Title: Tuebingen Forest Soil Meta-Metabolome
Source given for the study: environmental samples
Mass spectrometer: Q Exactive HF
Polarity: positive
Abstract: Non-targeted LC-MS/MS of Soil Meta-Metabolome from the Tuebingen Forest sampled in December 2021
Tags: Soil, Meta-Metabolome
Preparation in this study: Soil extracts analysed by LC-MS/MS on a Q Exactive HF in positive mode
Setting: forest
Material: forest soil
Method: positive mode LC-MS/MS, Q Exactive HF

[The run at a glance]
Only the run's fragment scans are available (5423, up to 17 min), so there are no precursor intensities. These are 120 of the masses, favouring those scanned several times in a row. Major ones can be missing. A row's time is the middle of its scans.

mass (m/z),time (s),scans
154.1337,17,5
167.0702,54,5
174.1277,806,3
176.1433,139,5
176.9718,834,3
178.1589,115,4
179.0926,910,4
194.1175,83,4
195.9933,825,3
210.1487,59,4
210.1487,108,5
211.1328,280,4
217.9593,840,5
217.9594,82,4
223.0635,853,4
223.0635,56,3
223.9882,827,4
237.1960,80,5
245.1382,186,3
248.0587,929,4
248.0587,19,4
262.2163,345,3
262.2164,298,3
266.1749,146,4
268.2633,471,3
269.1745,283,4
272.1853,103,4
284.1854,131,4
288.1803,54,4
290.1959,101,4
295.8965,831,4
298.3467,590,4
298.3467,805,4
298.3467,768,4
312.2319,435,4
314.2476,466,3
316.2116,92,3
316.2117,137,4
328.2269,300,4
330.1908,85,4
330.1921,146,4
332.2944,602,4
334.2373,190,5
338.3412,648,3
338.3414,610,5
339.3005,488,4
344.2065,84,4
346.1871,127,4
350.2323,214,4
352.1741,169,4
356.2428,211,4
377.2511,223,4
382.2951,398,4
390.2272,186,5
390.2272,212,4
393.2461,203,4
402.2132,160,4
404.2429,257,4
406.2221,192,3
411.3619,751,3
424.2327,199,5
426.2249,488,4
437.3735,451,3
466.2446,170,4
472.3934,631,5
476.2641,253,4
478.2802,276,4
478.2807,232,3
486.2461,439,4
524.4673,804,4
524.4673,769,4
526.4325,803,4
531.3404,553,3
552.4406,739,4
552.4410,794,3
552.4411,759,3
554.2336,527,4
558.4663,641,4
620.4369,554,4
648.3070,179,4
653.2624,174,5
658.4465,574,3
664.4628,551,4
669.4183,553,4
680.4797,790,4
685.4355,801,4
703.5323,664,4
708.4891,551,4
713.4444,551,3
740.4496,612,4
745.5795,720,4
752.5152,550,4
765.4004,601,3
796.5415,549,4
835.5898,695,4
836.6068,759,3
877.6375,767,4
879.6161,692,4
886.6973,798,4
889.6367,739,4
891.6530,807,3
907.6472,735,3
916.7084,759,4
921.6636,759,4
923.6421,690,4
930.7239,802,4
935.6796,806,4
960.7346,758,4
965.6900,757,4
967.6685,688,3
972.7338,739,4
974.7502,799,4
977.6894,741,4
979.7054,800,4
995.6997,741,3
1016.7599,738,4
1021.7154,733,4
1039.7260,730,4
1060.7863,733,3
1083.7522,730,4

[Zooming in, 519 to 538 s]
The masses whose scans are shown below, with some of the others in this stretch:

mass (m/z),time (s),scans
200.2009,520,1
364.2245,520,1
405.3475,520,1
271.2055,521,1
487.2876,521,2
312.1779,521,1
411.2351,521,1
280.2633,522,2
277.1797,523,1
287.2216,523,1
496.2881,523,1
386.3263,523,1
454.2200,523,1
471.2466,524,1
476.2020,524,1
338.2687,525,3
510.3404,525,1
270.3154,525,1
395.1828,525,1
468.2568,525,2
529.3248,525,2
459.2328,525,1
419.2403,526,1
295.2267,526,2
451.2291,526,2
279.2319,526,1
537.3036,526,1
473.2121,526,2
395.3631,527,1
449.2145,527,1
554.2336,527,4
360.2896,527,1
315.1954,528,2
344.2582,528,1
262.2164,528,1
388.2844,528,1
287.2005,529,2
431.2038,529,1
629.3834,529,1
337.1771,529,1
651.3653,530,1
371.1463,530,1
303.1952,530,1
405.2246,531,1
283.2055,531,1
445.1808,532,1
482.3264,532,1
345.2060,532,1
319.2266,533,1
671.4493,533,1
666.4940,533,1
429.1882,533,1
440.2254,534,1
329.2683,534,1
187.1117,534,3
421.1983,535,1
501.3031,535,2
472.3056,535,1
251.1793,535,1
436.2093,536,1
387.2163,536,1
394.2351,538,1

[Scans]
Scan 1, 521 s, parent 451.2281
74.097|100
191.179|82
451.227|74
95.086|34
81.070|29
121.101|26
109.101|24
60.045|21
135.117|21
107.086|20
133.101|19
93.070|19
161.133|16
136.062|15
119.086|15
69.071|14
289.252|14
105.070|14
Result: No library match. Formula candidates: C19H35N2O10+ 0.37. By mass alone: 161.133 C12H17+, 119.086 C9H11+, 109.101 C8H13+, 107.086 C8H11+, 105.070 C8H9+, 95.086 C7H11+, 93.070 C7H9+, 81.070 C6H9+, 74.097 C4H12N+.

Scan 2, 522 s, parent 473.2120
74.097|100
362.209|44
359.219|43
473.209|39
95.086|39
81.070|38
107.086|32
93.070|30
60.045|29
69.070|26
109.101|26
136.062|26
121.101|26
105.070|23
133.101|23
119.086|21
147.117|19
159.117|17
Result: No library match. Formula: undetermined. By mass alone: 119.086 C9H11+, 109.101 C8H13+, 107.086 C8H11+, 105.070 C8H9+, 95.086 C7H11+, 93.070 C7H9+, 81.070 C6H9+, 69.070 C5H9+.

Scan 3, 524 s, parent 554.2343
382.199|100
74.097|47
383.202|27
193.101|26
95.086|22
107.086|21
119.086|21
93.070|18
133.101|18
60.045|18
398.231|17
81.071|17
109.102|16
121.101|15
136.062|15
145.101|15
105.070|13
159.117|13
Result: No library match. Formula: undetermined. By mass alone: 119.086 C9H11+, 109.102 C8H13+, 107.086 C8H11+, 105.070 C8H9+, 95.086 C7H11+, 93.070 C7H9+.

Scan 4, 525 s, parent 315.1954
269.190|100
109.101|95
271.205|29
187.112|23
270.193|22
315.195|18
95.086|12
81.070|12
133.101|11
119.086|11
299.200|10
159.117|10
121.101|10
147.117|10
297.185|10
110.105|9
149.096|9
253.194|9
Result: Composition C20H27O3+; not identified further.
Peaks:
- m/z 315.195 C20H27O3+ (precursor)
- m/z 297.185 C20H25O2+
- m/z 271.205 C19H27O+
- m/z 269.190 C19H25O+
- m/z 253.194 C19H25+
- m/z 187.112 C13H15O+
- m/z 149.096 C10H13O+
- m/z 119.086 C9H11+
- m/z 109.101 C8H13+
- m/z 95.086 C7H11+
- m/z 81.070 C6H9+

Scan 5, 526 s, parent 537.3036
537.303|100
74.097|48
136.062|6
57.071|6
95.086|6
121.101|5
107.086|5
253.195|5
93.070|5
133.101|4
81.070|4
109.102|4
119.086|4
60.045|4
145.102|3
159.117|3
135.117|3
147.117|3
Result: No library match. Formula: undetermined. By mass alone: 119.086 C9H11+, 109.102 C8H13+, 107.086 C8H11+, 95.086 C7H11+, 93.070 C7H9+, 81.070 C6H9+.

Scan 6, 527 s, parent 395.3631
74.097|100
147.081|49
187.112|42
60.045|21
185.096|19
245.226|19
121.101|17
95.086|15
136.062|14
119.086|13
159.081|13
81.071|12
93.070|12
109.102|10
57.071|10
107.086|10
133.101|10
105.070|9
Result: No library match. Formula: undetermined. By mass alone: 119.086 C9H11+, 109.102 C8H13+, 107.086 C8H11+, 105.070 C8H9+, 95.086 C7H11+, 93.070 C7H9+.

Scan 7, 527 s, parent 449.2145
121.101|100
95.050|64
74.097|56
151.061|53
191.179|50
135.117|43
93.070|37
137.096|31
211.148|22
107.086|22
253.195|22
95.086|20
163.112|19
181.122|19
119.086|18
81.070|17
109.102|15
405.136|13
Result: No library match. Formula: undetermined. By mass alone: 163.112 C11H15O+, 151.061 C6H7N4O+, 137.096 C9H13O+, 119.086 C9H11+, 109.102 C8H13+, 107.086 C8H11+, 95.086 C7H11+, 95.050 C6H7O+, 93.070 C7H9+, 81.070 C6H9+.

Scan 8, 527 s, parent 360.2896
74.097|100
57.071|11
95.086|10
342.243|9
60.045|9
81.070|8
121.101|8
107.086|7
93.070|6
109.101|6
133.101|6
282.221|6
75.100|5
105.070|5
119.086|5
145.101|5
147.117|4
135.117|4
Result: Best ion formula, uncertain: C23H38NO2+.
Peaks:
- m/z 119.086 C9H11+
- m/z 109.101 C8H13+
- m/z 107.086 C8H11+
- m/z 105.070 C8H9+
- m/z 95.086 C7H11+
- m/z 93.070 C7H9+
- m/z 81.070 C6H9+
- m/z 74.097 C4H12N+
- m/z 60.045 C2H6NO+
- m/z 57.071 C4H9+

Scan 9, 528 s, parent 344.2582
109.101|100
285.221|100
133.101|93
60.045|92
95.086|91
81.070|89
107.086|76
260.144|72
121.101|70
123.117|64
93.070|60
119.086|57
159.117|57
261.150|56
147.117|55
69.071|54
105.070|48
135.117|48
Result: C22H34NO2+; most likely C22H33NO2 as [M+H]+. No structure assigned.
Peaks:
- m/z 285.221 C20H29O+
- m/z 119.086 C9H11+
- m/z 109.101 C8H13+
- m/z 107.086 C8H11+
- m/z 105.070 C8H9+
- m/z 95.086 C7H11+
- m/z 93.070 C7H9+
- m/z 81.070 C6H9+
- m/z 69.071 C5H9+
- m/z 60.045 C2H6NO+

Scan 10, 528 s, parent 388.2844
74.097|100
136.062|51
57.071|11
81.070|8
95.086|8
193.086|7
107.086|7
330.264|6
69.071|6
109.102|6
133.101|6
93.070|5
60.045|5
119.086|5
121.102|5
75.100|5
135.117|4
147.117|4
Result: Composition C24H38NO3+; not identified further.
Peaks:
- m/z 193.086 C11H13O3+
- m/z 119.086 C9H11+
- m/z 109.102 C8H13+
- m/z 107.086 C8H11+
- m/z 95.086 C7H11+
- m/z 93.070 C7H9+
- m/z 81.070 C6H9+
- m/z 74.097 C4H12N+
- m/z 69.071 C5H9+
- m/z 60.045 C2H6NO+
- m/z 57.071 C4H9+

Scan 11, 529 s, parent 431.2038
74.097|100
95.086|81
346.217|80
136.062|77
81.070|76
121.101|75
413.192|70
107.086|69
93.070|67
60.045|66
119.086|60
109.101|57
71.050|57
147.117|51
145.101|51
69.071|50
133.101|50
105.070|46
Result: Best ion formula, uncertain: C22H32NaO7+. Another ion of the same compound would help confirm this.
Peaks:
- m/z 119.086 C9H11+
- m/z 109.101 C8H13+
- m/z 107.086 C8H11+
- m/z 105.070 C8H9+
- m/z 95.086 C7H11+
- m/z 93.070 C7H9+
- m/z 81.070 C6H9+
- m/z 71.050 C4H7O+
- m/z 69.071 C5H9+

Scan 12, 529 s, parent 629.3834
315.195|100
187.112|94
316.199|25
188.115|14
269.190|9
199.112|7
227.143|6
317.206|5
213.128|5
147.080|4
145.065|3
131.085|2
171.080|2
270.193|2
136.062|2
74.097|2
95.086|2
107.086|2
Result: Composition C40H53O6+; not identified further. Likely class: Prenol lipids.
Peaks:
- m/z 315.195 C20H27O3+
- m/z 269.190 C19H25O+
- m/z 227.143 C16H19O+
- m/z 213.128 C15H17O+
- m/z 199.112 C14H15O+
- m/z 187.112 C13H15O+

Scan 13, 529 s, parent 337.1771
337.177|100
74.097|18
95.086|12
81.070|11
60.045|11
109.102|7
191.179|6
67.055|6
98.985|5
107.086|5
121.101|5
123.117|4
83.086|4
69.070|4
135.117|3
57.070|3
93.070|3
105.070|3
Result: C20H26NaO3+; most likely C20H26O3 as [M+Na]+. No structure assigned. A better scan would help confirm this.
Peaks:
- m/z 337.177 C20H26NaO3+ (precursor)
- m/z 191.179 C14H23+
- m/z 109.102 C8H13+
- m/z 107.086 C8H11+
- m/z 105.070 C8H9+
- m/z 95.086 C7H11+
- m/z 93.070 C7H9+
- m/z 83.086 C6H11+
- m/z 81.070 C6H9+
- m/z 69.070 C5H9+
- m/z 67.055 C5H7+
- m/z 57.070 C4H9+

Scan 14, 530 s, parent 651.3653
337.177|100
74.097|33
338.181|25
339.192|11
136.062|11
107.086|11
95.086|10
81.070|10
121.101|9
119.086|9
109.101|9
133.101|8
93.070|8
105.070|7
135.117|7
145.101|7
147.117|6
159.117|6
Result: Appears at about the same time as scan 13, and together they fit one molecule, C20H26O3, as [M+Na]+ there and [2M+Na]+ here. So this ion is probably C40H52NaO6+.
Peaks:
- m/z 337.177 C20H26NaO3+
- m/z 119.086 C9H11+
- m/z 109.101 C8H13+
- m/z 107.086 C8H11+
- m/z 105.070 C8H9+
- m/z 95.086 C7H11+
- m/z 93.070 C7H9+
- m/z 81.070 C6H9+

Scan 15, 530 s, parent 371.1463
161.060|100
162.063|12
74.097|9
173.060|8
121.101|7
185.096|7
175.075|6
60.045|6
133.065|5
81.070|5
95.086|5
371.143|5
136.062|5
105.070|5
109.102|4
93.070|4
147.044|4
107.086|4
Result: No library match. Formula candidates: C14H28O9P+ 0.36; C19H24NaO6+ 0.09. By mass alone: 95.086 C7H11+, 81.070 C6H9+.

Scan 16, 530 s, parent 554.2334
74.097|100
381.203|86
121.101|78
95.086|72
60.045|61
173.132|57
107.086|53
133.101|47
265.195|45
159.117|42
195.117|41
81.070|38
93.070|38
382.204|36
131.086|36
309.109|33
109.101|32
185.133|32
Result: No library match. Formula: undetermined. By mass alone: 109.101 C8H13+, 107.086 C8H11+, 95.086 C7H11+, 93.070 C7H9+, 81.070 C6H9+, 74.097 C4H12N+.

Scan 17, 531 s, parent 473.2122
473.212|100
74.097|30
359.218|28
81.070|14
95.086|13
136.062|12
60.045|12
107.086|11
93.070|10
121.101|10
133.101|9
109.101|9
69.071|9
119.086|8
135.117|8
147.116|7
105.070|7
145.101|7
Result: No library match. Formula: undetermined. By mass alone: 119.086 C9H11+, 109.101 C8H13+, 107.086 C8H11+, 105.070 C8H9+, 95.086 C7H11+, 93.070 C7H9+.

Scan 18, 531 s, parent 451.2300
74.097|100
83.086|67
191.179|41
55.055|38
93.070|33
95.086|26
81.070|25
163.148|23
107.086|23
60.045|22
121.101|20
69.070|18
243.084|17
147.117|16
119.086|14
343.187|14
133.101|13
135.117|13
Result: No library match. Formula: undetermined. By mass alone: 163.148 C12H19+, 119.086 C9H11+, 107.086 C8H11+, 95.086 C7H11+, 93.070 C7H9+, 83.086 C6H11+, 81.070 C6H9+, 74.097 C4H12N+.

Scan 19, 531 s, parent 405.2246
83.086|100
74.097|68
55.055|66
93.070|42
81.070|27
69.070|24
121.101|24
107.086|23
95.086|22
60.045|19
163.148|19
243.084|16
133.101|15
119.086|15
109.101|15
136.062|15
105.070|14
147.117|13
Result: Best ion formula, uncertain: C21H34NaO6+. Another ion of the same compound would help confirm this.
Peaks:
- m/z 243.084 C9H16NaO6+
- m/z 163.148 C12H19+
- m/z 119.086 C9H11+
- m/z 109.101 C8H13+
- m/z 107.086 C8H11+
- m/z 105.070 C8H9+
- m/z 95.086 C7H11+
- m/z 93.070 C7H9+
- m/z 83.086 C6H11+
- m/z 81.070 C6H9+
- m/z 69.070 C5H9+
- m/z 55.055 C4H7+

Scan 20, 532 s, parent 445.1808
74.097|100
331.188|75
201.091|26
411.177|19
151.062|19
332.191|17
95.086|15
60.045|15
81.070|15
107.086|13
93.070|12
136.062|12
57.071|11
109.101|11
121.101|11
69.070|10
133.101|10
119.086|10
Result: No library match. Formula candidates: C19H29N2O10+ 0.39. By mass alone: 151.062 C6H7N4O+, 119.086 C9H11+, 109.101 C8H13+, 107.086 C8H11+, 95.086 C7H11+, 93.070 C7H9+, 81.070 C6H9+, 74.097 C4H12N+, 69.070 C5H9+.

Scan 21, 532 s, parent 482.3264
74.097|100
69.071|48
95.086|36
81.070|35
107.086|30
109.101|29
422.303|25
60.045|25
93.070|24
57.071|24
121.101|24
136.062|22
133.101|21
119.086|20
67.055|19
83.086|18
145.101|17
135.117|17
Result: Best ion formula, uncertain: C30H44NO4+.
Peaks:
- m/z 119.086 C9H11+
- m/z 109.101 C8H13+
- m/z 107.086 C8H11+
- m/z 95.086 C7H11+
- m/z 93.070 C7H9+
- m/z 83.086 C6H11+
- m/z 81.070 C6H9+
- m/z 74.097 C4H12N+
- m/z 69.071 C5H9+
- m/z 67.055 C5H7+
- m/z 60.045 C2H6NO+
- m/z 57.071 C4H9+

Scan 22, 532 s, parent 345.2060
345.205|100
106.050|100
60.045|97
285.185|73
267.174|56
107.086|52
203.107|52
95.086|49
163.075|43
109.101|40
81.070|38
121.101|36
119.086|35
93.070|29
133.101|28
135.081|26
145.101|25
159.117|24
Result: Best ion formula, uncertain: C21H29O4+.
Peaks:
- m/z 345.205 C21H29O4+ (precursor)
- m/z 285.185 C19H25O2+
- m/z 267.174 C19H23O+
- m/z 203.107 C13H15O2+
- m/z 163.075 C10H11O2+
- m/z 135.081 C9H11O+
- m/z 119.086 C9H11+
- m/z 109.101 C8H13+
- m/z 107.086 C8H11+
- m/z 95.086 C7H11+
- m/z 93.070 C7H9+
- m/z 81.070 C6H9+

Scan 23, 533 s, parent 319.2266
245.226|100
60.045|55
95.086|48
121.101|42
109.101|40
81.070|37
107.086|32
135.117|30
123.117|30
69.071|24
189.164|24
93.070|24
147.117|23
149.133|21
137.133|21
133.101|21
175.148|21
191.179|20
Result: C20H31O3+; most likely C20H30O3 as [M+H]+. No structure assigned.
Candidates for C20H30O3 [M+H]+, with the chance of each:
- CC1(C)CCCC2(C)C1CCC1(C)OC(C(C=O)=CC=O)CC12: 0.26
- Zerumin A, C=C1CCC2C(C)(C)CCCC2(C)C1CC=C(C=O)CC(=O)O: 0.08
- none of these: 0.66
Peaks:
- m/z 245.226 C18H29+
- m/z 191.179 C14H23+
- m/z 189.164 C14H21+
- m/z 175.148 C13H19+
- m/z 149.133 C11H17+
- m/z 137.133 C10H17+
- m/z 109.101 C8H13+
- m/z 107.086 C8H11+
- m/z 95.086 C7H11+
- m/z 93.070 C7H9+
- m/z 81.070 C6H9+
- m/z 69.071 C5H9+

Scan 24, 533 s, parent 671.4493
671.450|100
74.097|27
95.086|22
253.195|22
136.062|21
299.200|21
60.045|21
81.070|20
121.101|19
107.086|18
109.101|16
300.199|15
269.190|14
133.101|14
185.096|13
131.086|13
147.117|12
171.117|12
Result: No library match. Formula: undetermined. By mass alone: 109.101 C8H13+, 107.086 C8H11+, 95.086 C7H11+, 81.070 C6H9+.

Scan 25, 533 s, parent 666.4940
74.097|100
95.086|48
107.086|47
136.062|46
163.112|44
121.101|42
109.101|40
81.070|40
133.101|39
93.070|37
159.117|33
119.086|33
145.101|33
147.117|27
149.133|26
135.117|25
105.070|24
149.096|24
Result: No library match. Formula: undetermined. By mass alone: 163.112 C11H15O+, 149.133 C11H17+, 149.096 C10H13O+, 119.086 C9H11+, 109.101 C8H13+, 107.086 C8H11+, 105.070 C8H9+, 95.086 C7H11+, 93.070 C7H9+, 81.070 C6H9+.

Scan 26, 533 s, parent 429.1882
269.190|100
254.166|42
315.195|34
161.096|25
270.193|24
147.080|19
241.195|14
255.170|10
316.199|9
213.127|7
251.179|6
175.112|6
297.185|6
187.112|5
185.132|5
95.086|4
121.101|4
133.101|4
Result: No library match. Formula candidates: C22H30NaO7+ 0.23. By mass alone: 161.096 C11H13O+.

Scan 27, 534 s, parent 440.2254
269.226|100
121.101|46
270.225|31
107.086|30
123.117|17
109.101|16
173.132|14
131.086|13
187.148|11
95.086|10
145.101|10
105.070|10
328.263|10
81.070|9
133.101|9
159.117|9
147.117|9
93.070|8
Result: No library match. Formula candidates: C26H34NO3S+ 0.71. Assuming C26H34NO3S+: assigned product ions: 269.226 C20H29+, 187.148 C14H19+, 109.101 C8H13+, 107.086 C8H11+, 105.070 C8H9+, 95.086 C7H11+, 93.070 C7H9+, 81.070 C6H9+.

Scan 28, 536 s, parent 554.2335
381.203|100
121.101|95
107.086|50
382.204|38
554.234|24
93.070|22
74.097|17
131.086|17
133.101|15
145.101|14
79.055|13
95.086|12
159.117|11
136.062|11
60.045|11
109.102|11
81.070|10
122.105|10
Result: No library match. Formula: undetermined. By mass alone: 109.102 C8H13+, 107.086 C8H11+, 95.086 C7H11+, 93.070 C7H9+, 81.070 C6H9+.

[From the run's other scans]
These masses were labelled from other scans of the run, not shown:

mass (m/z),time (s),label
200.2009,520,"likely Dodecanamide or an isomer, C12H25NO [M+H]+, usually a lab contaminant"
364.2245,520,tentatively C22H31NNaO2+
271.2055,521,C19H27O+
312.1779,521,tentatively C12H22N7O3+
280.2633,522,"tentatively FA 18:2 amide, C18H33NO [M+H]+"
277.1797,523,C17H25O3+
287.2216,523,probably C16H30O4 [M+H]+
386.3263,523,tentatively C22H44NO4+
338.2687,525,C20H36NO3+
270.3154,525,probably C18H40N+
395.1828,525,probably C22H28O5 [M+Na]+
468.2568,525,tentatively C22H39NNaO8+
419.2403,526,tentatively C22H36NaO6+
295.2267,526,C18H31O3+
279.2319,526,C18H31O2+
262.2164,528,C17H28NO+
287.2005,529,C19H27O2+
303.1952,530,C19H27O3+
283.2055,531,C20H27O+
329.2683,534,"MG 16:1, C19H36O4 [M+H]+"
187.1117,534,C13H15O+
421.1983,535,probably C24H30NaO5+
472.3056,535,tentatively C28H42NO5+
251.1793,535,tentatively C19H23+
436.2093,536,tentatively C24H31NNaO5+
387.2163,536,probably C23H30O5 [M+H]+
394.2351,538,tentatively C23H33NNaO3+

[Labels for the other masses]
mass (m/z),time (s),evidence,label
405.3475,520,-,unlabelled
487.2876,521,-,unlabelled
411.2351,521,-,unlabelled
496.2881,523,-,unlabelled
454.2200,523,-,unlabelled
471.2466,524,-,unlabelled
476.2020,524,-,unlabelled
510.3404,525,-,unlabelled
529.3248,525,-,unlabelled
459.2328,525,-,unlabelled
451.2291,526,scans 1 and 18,unlabelled
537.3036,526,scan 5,unlabelled
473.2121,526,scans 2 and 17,unlabelled
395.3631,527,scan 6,unlabelled
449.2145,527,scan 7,unlabelled
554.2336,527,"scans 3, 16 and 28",unlabelled
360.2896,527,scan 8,tentatively C23H38NO2+
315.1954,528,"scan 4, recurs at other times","C20H27O3+ (perhaps background, or a peak's tail)"
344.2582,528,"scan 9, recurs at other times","probably C22H33NO2 [M+H]+ (perhaps background, or a peak's tail)"
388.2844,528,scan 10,C24H38NO3+
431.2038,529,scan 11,tentatively C22H32NaO7+
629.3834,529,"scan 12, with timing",probably [2M+H]+ of the molecule that gives 337.1771 (C20H26O3)
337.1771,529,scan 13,probably C20H26O3 [M+Na]+
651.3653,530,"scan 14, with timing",probably [2M+Na]+ of the molecule that gives 337.1771 (C20H26O3)
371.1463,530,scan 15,unlabelled
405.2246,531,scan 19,tentatively C21H34NaO6+
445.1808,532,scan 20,unlabelled
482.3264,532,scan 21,tentatively C30H44NO4+
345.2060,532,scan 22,tentatively C21H29O4+
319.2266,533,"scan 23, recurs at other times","probably C20H30O3 [M+H]+ (perhaps background, or a peak's tail)"
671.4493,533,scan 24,unlabelled
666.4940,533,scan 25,unlabelled
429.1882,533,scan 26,unlabelled
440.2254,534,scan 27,unlabelled
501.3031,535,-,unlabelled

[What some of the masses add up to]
- At 529 s, 3 masses probably come from one molecule, C20H26O3: 337.1771 [M+Na]+, 629.3834 [2M+H]+ and 651.3653 [2M+Na]+.